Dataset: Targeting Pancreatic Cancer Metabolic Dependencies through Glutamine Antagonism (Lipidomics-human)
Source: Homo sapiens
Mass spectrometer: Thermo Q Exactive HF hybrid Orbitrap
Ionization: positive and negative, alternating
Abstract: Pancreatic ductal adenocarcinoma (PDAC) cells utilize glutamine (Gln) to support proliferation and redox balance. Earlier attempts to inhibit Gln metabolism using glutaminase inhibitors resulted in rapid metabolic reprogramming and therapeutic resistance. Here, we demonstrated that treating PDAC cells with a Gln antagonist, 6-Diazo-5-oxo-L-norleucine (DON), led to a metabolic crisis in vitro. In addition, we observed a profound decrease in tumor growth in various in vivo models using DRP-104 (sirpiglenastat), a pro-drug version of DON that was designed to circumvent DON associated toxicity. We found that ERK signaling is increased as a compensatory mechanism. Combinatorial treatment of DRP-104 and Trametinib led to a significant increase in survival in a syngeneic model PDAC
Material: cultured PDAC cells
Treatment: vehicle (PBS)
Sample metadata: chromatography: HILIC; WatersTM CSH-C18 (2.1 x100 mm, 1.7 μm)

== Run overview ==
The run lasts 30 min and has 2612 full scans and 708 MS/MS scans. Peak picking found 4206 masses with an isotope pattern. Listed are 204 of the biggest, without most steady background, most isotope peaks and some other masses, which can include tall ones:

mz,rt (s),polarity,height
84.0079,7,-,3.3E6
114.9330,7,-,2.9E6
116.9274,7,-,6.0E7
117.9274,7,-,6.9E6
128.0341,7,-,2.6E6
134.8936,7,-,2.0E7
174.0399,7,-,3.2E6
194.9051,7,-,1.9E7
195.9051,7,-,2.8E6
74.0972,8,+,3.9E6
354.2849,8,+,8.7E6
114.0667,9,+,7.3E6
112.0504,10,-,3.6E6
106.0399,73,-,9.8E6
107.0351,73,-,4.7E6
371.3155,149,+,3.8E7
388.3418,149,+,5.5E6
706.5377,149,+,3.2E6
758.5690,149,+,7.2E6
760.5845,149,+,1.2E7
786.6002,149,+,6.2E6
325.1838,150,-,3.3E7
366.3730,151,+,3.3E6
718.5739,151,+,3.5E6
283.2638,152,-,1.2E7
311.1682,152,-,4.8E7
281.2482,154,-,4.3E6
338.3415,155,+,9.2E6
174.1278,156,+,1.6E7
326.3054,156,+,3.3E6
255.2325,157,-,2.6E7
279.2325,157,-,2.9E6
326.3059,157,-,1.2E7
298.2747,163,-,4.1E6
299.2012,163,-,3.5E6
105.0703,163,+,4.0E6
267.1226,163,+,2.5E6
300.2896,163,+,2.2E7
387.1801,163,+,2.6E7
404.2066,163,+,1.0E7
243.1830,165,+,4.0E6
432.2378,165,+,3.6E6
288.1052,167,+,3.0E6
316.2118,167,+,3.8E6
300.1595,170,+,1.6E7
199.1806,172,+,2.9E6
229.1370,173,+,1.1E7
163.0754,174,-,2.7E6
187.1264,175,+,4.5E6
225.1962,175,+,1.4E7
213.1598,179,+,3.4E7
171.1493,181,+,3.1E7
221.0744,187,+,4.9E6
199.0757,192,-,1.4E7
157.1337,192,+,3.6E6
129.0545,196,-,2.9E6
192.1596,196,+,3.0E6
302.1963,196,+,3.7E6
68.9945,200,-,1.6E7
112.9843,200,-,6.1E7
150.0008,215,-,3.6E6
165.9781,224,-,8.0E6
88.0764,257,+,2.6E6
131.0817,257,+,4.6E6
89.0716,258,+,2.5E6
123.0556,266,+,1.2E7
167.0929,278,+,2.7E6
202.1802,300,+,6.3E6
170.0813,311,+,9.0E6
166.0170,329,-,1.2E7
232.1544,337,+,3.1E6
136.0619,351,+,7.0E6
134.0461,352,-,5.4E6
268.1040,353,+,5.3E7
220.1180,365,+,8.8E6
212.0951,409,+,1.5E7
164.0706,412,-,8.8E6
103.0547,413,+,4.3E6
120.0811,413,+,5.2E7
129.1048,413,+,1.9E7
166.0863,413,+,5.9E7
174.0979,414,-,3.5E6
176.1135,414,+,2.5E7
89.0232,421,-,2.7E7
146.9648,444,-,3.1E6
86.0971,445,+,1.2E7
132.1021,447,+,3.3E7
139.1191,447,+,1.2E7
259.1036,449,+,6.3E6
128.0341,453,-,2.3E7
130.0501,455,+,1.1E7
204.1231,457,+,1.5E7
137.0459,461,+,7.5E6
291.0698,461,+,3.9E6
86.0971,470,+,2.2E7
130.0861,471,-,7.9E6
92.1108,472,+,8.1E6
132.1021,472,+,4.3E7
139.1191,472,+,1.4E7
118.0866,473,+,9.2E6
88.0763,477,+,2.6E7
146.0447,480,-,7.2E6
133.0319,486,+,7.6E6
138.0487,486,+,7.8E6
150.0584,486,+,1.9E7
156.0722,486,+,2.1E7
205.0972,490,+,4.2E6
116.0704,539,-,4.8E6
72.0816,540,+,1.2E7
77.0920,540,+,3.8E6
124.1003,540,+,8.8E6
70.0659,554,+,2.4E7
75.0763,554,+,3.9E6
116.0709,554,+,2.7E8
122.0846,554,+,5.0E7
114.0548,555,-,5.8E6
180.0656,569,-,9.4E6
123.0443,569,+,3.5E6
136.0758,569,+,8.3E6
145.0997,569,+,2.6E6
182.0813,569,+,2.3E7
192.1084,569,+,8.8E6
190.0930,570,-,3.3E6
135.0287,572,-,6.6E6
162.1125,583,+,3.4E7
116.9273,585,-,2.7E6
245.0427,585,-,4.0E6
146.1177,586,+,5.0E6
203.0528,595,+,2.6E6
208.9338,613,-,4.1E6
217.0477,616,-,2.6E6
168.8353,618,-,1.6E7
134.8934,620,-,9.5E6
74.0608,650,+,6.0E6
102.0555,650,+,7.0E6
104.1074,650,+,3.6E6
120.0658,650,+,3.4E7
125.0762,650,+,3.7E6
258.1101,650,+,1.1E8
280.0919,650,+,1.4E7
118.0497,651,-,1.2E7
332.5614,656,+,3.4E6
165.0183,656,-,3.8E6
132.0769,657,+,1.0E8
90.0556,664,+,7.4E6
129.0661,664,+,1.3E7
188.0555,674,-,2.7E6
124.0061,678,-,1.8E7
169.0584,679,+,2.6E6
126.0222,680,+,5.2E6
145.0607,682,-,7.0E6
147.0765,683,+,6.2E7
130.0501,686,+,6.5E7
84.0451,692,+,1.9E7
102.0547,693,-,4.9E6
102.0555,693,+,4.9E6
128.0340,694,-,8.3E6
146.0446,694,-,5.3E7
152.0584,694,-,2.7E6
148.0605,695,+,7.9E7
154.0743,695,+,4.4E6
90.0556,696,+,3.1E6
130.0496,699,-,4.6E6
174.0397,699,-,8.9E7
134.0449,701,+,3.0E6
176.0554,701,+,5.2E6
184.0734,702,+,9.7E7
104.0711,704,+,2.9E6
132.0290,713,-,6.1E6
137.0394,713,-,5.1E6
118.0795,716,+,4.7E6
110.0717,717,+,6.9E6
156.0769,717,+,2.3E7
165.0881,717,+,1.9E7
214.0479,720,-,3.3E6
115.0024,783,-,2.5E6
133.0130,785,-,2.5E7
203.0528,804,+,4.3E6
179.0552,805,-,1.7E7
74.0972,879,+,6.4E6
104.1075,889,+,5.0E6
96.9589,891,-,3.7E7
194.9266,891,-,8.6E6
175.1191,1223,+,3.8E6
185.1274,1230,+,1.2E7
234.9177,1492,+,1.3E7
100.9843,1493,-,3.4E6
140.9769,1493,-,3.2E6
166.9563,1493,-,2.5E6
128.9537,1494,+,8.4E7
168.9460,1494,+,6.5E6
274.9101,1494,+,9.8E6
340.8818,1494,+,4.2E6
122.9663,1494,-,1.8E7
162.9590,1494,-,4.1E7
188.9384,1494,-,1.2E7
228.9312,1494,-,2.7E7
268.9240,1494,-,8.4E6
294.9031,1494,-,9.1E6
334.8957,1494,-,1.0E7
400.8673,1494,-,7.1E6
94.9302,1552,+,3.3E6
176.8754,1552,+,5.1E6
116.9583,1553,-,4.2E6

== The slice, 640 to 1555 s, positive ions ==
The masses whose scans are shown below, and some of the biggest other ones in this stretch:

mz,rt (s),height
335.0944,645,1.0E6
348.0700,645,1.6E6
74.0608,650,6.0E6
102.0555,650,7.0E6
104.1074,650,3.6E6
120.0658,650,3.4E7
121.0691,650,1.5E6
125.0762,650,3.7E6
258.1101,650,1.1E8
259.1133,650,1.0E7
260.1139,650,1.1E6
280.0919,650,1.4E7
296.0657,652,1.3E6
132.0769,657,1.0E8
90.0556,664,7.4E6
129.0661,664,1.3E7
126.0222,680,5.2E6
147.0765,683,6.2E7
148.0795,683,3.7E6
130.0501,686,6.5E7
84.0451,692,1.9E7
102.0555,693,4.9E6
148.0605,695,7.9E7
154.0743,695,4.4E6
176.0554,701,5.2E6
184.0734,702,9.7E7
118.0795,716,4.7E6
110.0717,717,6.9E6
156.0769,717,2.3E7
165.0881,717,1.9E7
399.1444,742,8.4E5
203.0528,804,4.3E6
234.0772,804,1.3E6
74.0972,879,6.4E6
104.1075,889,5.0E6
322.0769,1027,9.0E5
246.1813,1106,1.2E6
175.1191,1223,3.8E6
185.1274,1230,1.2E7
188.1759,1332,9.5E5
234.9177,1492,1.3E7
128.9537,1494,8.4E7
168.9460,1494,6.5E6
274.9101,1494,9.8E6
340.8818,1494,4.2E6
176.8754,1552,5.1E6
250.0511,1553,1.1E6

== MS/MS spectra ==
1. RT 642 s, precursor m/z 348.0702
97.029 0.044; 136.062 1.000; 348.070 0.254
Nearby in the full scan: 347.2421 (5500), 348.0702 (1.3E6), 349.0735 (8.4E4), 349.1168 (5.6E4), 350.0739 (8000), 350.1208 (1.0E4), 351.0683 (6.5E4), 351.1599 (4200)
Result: Likely adenosine 5'-monophosphate, Nc1ncnc2c1ncn2C1OC(COP(=O)(O)O)C(O)C1O (C10H14N5O7P, [M+H]+). Class: Purine nucleotides.
Fragment ions:
m/z 348.070 precursor
m/z 97.029 C5H5O2+
Possible structures for C10H14N5O7P [M+H]+ (probability):
adenosine 5'-monophosphate, Nc1ncnc2c1ncn2C1OC(COP(=O)(O)O)C(O)C1O: 77%
2'-Adenylic acid, Nc1ncnc2c1ncn2C1OC(CO)C(O)C1OP(=O)(O)O: 4%
3'-AMP, Nc1ncnc2c1ncn2C1OC(CO)C(OP(=O)(O)O)C1O: 3%
none of these: 16%

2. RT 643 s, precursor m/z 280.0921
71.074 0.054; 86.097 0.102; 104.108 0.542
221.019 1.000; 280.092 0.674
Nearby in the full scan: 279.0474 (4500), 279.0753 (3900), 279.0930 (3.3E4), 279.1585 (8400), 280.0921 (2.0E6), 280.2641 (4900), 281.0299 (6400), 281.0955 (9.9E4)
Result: C8H20NO6P, seen as [M+Na]+; assigned to Glycero-3-phosphocholine, C[N+](C)(C)CCOP(=O)([O-])OCC(O)CO. Class: Glycerophospholipids.
Fragment ions:
m/z 280.092 precursor
m/z 221.019 C5H11NaO6P+ (*CCOP(=O)([O-])OCC(O)CO)
m/z 104.108 C5H14NO+ choline
m/z 86.097 C5H12N+ (C3H8NaO6P lost)
Possible structures for C8H20NO6P [M+Na]+ (probability):
Glycero-3-phosphocholine, C[N+](C)(C)CCOP(=O)([O-])OCC(O)CO: 98%
none of these: 2%

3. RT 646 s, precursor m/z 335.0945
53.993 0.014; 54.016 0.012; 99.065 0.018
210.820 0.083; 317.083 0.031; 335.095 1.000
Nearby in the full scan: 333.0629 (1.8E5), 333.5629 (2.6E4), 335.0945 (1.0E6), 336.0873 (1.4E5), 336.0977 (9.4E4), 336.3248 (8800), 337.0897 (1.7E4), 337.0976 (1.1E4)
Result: Ion formula probably C11H20NaO10+. A better scan would help confirm this.

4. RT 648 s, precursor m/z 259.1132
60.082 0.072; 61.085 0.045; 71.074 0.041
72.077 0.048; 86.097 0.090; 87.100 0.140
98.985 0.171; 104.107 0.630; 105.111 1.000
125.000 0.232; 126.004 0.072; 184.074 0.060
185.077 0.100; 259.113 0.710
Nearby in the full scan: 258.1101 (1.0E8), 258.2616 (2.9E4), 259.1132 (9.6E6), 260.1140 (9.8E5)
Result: Ion formula C8H21NO6P+; adduct and structure open. The selected precursor is its M+1 isotope peak.

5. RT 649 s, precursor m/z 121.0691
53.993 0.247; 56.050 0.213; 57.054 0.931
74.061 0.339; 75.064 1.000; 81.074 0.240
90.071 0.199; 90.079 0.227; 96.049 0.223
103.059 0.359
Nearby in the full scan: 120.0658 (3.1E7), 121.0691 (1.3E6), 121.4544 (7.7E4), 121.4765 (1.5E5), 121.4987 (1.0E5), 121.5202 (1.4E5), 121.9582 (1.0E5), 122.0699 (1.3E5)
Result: Precursor loses H2O to 103.059, CH2O2 to 75.064, CH2O2 + H2O to 57.054.

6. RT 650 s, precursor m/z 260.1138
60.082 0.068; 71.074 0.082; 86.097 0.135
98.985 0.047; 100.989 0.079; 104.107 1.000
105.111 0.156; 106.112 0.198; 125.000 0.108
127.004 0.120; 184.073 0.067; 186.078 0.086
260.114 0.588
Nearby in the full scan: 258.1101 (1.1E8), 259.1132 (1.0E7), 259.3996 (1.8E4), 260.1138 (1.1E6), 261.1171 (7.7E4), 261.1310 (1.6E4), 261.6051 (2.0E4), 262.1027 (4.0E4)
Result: Tentative formulas, best first: C12H22NOS2+ 0.21; C11H18NO6+ 0.11.

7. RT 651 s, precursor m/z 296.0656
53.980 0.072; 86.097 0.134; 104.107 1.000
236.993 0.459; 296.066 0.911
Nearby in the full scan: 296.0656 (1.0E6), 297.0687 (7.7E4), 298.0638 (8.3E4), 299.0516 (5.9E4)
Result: Elutes with scan 2, and together they fit one molecule, C8H20NO6P, as [M+Na]+ there and [M+K]+ here. Likely Glycero-3-phosphocholine, C[N+](C)(C)CCOP(=O)([O-])OCC(O)CO (C8H20NO6P, [M+K]+). Class: Glycerophospholipids.
Fragment ions:
m/z 296.066 precursor
m/z 236.993 C5H11KO6P+ (*CCOP(=O)([O-])OCC(O)CO)
m/z 104.107 C5H14NO+ choline
m/z 86.097 C5H12N+
Possible structures for C8H20NO6P [M+K]+ (probability):
Glycero-3-phosphocholine, C[N+](C)(C)CCOP(=O)([O-])OCC(O)CO: 87%
none of these: 13%

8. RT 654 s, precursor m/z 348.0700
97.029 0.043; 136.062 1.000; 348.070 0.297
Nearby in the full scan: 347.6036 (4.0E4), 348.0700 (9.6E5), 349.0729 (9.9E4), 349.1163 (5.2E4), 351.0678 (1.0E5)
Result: Likely adenosine 5'-monophosphate, Nc1ncnc2c1ncn2C1OC(COP(=O)(O)O)C(O)C1O (C10H14N5O7P, [M+H]+).
Fragment ions:
m/z 348.070 precursor
m/z 97.029 C5H5O2+
Possible structures for C10H14N5O7P [M+H]+ (probability):
adenosine 5'-monophosphate, Nc1ncnc2c1ncn2C1OC(COP(=O)(O)O)C(O)C1O: 77%
2'-Adenylic acid, Nc1ncnc2c1ncn2C1OC(CO)C(O)C1OP(=O)(O)O: 4%
3'-AMP, Nc1ncnc2c1ncn2C1OC(CO)C(OP(=O)(O)O)C1O: 3%
none of these: 16%

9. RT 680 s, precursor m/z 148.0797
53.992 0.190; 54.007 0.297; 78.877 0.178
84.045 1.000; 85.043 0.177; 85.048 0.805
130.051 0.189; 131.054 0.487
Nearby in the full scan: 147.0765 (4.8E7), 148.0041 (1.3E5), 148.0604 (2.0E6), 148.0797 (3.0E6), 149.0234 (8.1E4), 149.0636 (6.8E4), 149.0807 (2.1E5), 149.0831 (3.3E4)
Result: Ion formula C5H11N2O3+; adduct and structure open. The selected precursor is its M+1 isotope peak.

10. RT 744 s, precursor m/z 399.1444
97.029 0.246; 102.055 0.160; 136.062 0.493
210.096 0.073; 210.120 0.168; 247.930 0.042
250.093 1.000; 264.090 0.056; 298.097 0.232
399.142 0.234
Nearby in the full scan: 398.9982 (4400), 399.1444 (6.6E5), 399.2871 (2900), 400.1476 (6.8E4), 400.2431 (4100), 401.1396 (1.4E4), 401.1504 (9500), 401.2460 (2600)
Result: Neutral formula C15H22N6O5S ([M+H]+); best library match S-adenosyl-L-methionine, SMILES C[S+](CCC(N)C(=O)[O-])CC1OC(n2cnc3c(N)ncnc32)C(O)C1O.
Fragment ions:
m/z 399.142 precursor
m/z 298.097 C11H16N5O3S+ (C4H7NO2 lost)
m/z 264.090 C10H18NO5S+ (*C1OC(C[S+](C)CCC(N)C(=O)[O-])C(O)C1O)
m/z 250.093 C10H12N5O3+ (*CC1OC(n2cnc3c(N)ncnc32)C(O)C1O)
m/z 102.055 C4H8NO2+
m/z 97.029 C5H5O2+

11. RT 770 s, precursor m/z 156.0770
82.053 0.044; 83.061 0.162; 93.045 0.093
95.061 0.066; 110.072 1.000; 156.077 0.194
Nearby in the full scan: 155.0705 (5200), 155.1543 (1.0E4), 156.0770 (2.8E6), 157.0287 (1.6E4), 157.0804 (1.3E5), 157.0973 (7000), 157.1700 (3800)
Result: Putatively histidine (C6H9N3O2, [M+H]+): NC(Cc1cnc[nH]1)C(=O)O No standard was run, so an isomer is possible. (Carboxylic acids and derivatives).
Fragment ions:
m/z 156.077 precursor
m/z 110.072 C5H8N3+ histidine immonium
m/z 95.061 C5H7N2+ (CH3NO2 lost)
m/z 93.045 C5H5N2+ (CH5NO2 lost)
m/z 83.061 C4H7N2+ (*Cc1cnc[nH]1)

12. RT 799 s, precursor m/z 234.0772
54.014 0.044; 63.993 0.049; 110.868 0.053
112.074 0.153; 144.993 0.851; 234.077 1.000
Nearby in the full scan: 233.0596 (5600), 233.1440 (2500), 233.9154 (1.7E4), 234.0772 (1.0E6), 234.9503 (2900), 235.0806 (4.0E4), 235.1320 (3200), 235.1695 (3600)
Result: Ion formula C7H17NNaO4S+; adduct and structure open. This ion alone may not settle the call.
Fragment ions:
m/z 234.077 precursor
m/z 144.993 C3H6NaO3S+ (C4H11NO lost)
m/z 112.074 C4H11NNaO+ (C3H6O3S lost)

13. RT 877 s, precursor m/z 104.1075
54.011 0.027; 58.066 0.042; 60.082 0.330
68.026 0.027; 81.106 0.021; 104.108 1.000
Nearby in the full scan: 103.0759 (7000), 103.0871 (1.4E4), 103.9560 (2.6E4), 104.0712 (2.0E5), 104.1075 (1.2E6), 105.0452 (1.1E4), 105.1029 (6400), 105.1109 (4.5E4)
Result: Tentative formulas, best first: C5H14NO+ 0.25. Precursor loses C2H6O to 58.066.

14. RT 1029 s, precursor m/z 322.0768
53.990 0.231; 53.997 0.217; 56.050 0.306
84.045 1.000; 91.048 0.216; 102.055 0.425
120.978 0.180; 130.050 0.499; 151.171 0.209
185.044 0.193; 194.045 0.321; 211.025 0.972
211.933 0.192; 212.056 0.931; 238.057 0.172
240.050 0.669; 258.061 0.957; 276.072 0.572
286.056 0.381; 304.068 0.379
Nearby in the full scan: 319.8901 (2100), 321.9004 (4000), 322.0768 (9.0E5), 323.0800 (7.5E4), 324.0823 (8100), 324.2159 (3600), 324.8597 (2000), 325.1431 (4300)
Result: C11H16NO10+; most likely C11H15NO10 as [M+H]+. No structure assigned. Class: Carboxylic acids and derivatives.
Fragment ions:
m/z 304.068 C11H14NO9+ (H2O lost)
m/z 286.056 C11H12NO8+ (2 H2O lost)
m/z 276.072 C10H14NO8+ (CH2O2 lost)
m/z 258.061 C10H12NO7+ (CH2O2 + H2O lost)
m/z 240.050 C10H10NO6+
m/z 238.057 C7H12NO8+ (C4H4O2 lost)
m/z 212.056 C9H10NO5+ (C2H6O5 lost)
m/z 211.025 C9H7O6+
m/z 194.045 C9H8NO4+
m/z 130.050 C5H8NO3+ (C6H8O7 lost)
m/z 102.055 C4H8NO2+
m/z 84.045 C4H6NO+
m/z 56.050 C3H6N+
m/z 53.997 C2NO+
Possible structures for C11H15NO10 [M+H]+ (probability):
O=C(O)CCC(NC(=O)CC(O)(CC(=O)O)C(=O)O)C(=O)O: 37%
O=C(O)CCC(NC(=O)C(O)(CC(=O)O)CC(=O)O)C(=O)O: 11%
NC(CCC(=O)O)C(=O)OC(CC(=O)O)(CC(=O)O)C(=O)O: 6%
none of these: 46%

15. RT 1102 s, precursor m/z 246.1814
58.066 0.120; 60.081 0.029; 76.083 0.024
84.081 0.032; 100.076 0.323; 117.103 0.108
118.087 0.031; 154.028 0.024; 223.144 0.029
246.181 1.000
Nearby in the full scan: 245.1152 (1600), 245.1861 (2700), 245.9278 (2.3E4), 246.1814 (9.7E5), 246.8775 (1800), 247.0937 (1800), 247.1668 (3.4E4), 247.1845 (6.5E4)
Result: Ion formula C11H24N3O3+; adduct and structure open. Class: Carboxylic acids and derivatives.
Fragment ions:
m/z 246.181 precursor
m/z 118.087 C5H12NO2+ (C6H12N2O lost)
m/z 117.103 C5H13N2O+ (C6H11NO2 lost)
m/z 100.076 C5H10NO+ (C6H14N2O2 lost)
m/z 84.081 C5H10N+ (C6H14N2O3 lost)
m/z 60.081 C3H10N+ (C8H14N2O3 lost)
m/z 58.066 C3H8N+ (C8H16N2O3 lost)
Possible structures for C11H24N3O3 [M]+ (probability):
C[N+](C)(C)CC(=O)NCCCCC(N)C(=O)O: 22%
C[N+](C)(C)CC(=O)NC(CCCCN)C(=O)O (in silico): 12%
none of these: 66%

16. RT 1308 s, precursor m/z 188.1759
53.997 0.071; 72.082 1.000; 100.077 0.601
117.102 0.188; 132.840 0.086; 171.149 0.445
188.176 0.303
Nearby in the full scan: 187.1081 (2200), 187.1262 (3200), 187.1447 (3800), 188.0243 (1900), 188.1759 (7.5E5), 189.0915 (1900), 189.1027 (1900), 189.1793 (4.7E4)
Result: Tentatively N1-Acetylspermidine, CC(=O)NCCCNCCCCN (C9H21N3O, [M+H]+). Class: Carboximidic acids and derivatives.
Fragment ions:
m/z 188.176 precursor
m/z 171.149 C9H19N2O+ (NH3 lost)
m/z 117.102 C5H13N2O+ (C4H9N lost)
m/z 100.077 C5H10NO+ (C4H12N2 lost)
m/z 72.082 C4H10N+ (C5H12N2O lost)
m/z 53.997 C2NO+
Possible structures for C9H21N3O [M+H]+ (probability):
N1-Acetylspermidine, CC(=O)NCCCNCCCCN: 51%
N8-Acetylspermidine, CC(=O)NCCCCNCCCN: 6%
none of these: 43%

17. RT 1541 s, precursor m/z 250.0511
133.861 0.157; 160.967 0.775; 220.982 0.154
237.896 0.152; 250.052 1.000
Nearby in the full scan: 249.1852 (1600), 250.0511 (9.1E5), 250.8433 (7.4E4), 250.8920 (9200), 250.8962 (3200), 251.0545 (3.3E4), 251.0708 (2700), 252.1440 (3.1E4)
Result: Likely inorganic or metal-containing ion.

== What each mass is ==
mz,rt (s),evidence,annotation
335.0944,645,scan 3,tentatively C11H20NaO10+
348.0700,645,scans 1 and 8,"likely adenosine 5'-monophosphate, C10H14N5O7P [M+H]+"
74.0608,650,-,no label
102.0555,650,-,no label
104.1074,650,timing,probably an in-source fragment of the molecule that gives 280.0919 (Glycero-3-phosphocholine)
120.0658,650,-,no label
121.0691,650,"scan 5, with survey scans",probably an isotope peak of 120.0658
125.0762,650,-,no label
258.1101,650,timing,probably [M+H]+ of the molecule that gives 280.0919 (Glycero-3-phosphocholine)
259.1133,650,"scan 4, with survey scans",probably an isotope peak of 258.1101
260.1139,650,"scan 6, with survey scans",probably an isotope peak of 258.1101
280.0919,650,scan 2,"Glycero-3-phosphocholine, C8H20NO6P [M+Na]+"
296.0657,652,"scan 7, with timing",probably [M+K]+ of the molecule that gives 280.0919 (Glycero-3-phosphocholine)
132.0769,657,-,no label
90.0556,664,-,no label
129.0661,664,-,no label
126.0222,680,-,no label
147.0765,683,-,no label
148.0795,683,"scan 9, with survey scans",probably an isotope peak of 147.0765
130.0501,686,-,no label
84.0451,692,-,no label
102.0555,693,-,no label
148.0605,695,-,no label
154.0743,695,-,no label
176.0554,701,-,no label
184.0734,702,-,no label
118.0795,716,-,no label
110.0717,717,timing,probably an in-source fragment of the molecule that gives 156.0769 (putatively histidine)
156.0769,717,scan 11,"putatively histidine, C6H9N3O2 [M+H]+"
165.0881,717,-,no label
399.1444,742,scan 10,"putatively S-adenosyl-L-methionine, C15H22N6O5S [M+H]+"
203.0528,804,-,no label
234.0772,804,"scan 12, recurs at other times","probably C7H17NNaO4S+ (perhaps background, or a peak's tail)"
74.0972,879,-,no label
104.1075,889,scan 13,no label
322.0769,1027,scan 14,probably C11H15NO10 [M+H]+
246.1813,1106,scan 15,C11H24N3O3+
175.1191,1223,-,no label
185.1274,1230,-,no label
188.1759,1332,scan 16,"tentatively N1-Acetylspermidine, C9H21N3O [M+H]+"
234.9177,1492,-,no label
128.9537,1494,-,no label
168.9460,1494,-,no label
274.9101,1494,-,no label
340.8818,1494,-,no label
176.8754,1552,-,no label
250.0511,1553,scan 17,probably an inorganic or metal-containing ion

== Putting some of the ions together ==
- At 650 s, 4 masses probably come from one molecule, Glycero-3-phosphocholine (C8H20NO6P): 280.0919 [M+Na]+, 258.1101 [M+H]+, 296.0657 [M+K]+ and 104.1074 fragment.
- At 717 s, 2 masses probably come from one molecule, putatively histidine (C6H9N3O2): 156.0769 [M+H]+ and 110.0717 fragment.